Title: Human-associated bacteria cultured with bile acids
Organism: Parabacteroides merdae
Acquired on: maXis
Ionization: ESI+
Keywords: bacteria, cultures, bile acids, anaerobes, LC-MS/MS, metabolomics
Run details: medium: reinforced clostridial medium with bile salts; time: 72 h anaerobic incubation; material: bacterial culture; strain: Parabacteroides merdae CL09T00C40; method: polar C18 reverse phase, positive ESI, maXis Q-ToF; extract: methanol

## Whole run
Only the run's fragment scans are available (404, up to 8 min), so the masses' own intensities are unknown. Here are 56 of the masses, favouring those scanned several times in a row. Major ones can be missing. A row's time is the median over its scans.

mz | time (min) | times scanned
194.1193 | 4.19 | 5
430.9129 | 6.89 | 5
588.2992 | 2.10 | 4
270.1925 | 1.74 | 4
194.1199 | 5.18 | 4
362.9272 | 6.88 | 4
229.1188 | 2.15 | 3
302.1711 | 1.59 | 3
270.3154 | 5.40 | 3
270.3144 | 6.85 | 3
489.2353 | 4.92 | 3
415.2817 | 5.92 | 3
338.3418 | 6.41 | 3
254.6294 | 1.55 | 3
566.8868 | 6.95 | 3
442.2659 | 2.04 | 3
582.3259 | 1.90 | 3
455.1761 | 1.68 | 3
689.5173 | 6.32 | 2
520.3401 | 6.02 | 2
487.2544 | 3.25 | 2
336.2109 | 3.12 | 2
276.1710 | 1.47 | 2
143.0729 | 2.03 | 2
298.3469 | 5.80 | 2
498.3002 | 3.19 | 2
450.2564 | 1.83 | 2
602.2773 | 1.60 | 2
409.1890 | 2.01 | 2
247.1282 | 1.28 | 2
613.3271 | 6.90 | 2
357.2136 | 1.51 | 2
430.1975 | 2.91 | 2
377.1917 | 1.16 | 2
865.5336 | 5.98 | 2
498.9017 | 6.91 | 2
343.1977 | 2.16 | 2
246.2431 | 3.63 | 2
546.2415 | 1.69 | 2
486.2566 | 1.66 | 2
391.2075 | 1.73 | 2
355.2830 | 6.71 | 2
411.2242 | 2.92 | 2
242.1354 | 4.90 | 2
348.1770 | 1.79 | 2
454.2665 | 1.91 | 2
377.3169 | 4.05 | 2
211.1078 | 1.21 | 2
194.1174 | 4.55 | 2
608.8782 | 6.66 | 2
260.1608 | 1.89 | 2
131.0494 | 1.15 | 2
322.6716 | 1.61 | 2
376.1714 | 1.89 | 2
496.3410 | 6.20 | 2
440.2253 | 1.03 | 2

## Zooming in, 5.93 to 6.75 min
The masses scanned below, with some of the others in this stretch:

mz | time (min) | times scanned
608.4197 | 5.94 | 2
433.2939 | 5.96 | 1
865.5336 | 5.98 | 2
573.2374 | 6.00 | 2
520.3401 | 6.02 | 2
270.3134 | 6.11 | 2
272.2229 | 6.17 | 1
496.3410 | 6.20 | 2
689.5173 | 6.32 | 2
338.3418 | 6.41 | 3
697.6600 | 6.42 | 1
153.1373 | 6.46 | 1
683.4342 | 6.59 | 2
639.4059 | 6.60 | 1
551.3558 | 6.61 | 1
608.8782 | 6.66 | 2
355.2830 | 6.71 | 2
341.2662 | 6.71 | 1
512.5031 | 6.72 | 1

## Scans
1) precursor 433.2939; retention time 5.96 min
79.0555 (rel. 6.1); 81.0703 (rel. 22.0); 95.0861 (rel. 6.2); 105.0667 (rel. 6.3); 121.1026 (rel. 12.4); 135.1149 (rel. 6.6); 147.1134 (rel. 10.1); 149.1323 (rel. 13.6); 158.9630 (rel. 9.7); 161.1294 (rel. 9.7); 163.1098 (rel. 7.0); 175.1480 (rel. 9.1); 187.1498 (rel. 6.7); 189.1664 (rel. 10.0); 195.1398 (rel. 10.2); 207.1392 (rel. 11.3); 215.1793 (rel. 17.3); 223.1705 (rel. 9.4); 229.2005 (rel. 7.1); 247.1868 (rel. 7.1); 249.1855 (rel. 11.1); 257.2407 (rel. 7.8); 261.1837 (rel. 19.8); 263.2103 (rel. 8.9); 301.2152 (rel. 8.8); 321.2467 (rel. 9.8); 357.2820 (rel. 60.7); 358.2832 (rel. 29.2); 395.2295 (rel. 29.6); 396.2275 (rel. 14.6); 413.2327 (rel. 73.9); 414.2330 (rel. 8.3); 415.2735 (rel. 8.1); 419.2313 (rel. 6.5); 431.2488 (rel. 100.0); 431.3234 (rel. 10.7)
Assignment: Tentative composition C24H42NaO5+. This ion alone may not settle the call.

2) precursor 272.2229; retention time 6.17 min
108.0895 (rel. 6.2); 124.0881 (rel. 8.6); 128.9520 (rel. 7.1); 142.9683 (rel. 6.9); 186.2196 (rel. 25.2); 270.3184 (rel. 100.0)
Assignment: Tentative composition C15H30NO3+. A better scan would help confirm this. Some main peaks are unassigned, so the spectrum may be mixed.

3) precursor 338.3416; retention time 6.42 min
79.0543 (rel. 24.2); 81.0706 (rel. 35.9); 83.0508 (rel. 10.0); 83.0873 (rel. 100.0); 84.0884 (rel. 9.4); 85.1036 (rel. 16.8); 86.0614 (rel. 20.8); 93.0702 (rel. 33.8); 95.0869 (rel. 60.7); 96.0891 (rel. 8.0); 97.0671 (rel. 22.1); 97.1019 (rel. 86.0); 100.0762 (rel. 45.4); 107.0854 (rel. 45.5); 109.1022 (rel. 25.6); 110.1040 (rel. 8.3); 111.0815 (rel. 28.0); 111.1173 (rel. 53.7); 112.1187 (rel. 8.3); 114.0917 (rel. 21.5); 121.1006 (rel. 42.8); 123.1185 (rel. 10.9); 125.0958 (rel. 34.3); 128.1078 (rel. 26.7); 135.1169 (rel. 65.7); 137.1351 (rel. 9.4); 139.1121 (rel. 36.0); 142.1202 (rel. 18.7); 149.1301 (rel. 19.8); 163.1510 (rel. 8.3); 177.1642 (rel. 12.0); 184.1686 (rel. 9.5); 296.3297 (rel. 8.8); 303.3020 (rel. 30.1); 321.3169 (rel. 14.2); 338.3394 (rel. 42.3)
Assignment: The ion is C22H44NO+. Likely class: Fatty Acyls.
Peak formulas, by exact mass: 338.3394 precursor | 321.3169 C22H41O+ (loss of NH3) | 296.3297 C20H42N+ (loss of C2H2O) | 184.1686 C11H22NO+ (loss of C11H22) | 177.1642 C13H21+ | 139.1121 C9H15O+ (loss of C13H29N) | 135.1169 C10H15+ | 128.1078 C7H14NO+ | 125.0958 C8H13O+ | 121.1006 C9H13+ | 114.0917 C6H12NO+ | 111.1173 C8H15+ | 107.0854 C8H11+ | 100.0762 C5H10NO+ | 97.1019 C7H13+ | 93.0702 C7H9+ | 81.0706 C6H9+ | 79.0543 C6H7+

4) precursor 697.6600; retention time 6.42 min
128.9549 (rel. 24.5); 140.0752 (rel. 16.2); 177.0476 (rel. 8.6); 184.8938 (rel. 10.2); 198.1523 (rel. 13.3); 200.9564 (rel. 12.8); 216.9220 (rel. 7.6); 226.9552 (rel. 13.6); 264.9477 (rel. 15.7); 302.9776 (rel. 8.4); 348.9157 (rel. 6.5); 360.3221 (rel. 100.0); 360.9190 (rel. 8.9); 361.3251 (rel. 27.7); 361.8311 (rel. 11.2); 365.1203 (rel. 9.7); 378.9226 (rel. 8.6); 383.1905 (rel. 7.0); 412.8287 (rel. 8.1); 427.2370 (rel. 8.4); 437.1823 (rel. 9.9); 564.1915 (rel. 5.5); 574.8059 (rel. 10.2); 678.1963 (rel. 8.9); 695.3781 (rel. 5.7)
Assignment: Tentative composition C44H86N2NaO2+. A better scan would help confirm this. Some main peaks are unassigned, so the spectrum may be mixed.

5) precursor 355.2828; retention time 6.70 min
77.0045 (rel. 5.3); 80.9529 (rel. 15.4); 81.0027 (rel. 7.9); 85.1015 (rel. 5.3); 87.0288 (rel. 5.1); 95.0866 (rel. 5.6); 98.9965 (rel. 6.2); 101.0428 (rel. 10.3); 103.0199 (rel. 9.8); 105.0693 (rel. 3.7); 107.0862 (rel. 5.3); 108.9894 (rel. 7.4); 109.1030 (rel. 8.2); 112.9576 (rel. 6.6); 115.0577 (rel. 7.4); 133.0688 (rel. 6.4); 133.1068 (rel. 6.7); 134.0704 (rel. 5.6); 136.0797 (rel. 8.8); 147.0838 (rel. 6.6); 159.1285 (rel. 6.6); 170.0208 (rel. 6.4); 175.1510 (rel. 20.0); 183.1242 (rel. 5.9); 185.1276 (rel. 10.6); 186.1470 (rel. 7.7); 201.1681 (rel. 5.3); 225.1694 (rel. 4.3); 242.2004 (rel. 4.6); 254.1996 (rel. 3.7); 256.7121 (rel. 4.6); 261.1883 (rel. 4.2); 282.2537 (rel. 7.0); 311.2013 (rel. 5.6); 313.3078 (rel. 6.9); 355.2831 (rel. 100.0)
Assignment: Tentative composition C21H39O4+. A better scan would help confirm this.

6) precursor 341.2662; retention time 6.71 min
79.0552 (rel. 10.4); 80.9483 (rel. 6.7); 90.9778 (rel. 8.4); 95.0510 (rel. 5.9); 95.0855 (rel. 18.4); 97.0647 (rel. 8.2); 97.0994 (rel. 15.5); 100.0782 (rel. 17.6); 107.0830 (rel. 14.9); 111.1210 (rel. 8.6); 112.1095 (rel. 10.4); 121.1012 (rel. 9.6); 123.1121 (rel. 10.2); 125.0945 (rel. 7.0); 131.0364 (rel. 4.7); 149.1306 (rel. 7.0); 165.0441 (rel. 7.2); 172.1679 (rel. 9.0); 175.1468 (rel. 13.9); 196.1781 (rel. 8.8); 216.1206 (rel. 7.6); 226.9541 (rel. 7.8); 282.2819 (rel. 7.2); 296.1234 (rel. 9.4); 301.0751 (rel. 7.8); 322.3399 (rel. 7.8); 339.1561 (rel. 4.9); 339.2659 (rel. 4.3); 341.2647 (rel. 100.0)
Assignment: Fragments with one fitting formula: 121.1012 C9H13+, 95.0855 C7H11+.

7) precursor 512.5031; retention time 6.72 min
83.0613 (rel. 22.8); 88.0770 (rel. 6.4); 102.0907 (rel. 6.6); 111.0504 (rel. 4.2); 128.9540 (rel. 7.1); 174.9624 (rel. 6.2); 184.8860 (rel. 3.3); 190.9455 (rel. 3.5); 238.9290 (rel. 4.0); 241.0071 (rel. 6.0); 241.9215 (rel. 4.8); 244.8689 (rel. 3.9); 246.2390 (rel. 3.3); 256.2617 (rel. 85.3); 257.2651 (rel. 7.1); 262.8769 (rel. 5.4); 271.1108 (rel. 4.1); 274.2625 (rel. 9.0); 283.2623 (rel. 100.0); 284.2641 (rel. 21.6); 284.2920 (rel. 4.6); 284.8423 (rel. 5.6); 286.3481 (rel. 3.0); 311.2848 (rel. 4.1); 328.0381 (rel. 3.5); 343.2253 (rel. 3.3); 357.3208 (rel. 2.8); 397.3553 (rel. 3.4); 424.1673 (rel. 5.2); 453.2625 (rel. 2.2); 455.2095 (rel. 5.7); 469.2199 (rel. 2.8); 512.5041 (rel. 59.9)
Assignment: The ion is C32H66NO3+. A better scan would help confirm this.

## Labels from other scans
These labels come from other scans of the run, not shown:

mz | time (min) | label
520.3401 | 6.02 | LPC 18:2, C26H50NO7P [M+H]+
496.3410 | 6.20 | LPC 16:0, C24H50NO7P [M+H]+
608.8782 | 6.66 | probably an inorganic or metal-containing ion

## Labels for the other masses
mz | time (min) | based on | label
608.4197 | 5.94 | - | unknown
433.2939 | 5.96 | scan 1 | tentatively C24H42NaO5+
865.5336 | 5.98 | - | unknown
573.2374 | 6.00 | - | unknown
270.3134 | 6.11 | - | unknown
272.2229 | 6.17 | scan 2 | tentatively C15H30NO3+ (the spectrum may be mixed)
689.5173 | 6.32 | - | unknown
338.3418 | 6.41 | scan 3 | C22H44NO+
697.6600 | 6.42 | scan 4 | tentatively C44H86N2NaO2+ (the spectrum may be mixed)
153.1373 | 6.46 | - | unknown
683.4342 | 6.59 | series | likely an ethoxylated polymer, in a series 44.026 Da apart in neutral mass
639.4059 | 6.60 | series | likely an ethoxylated polymer, in a series 44.026 Da apart in neutral mass
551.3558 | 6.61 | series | likely an ethoxylated polymer, in a series 44.026 Da apart in neutral mass
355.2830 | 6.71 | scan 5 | tentatively C21H39O4+
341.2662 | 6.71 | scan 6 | unknown
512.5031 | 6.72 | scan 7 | probably C32H66NO3+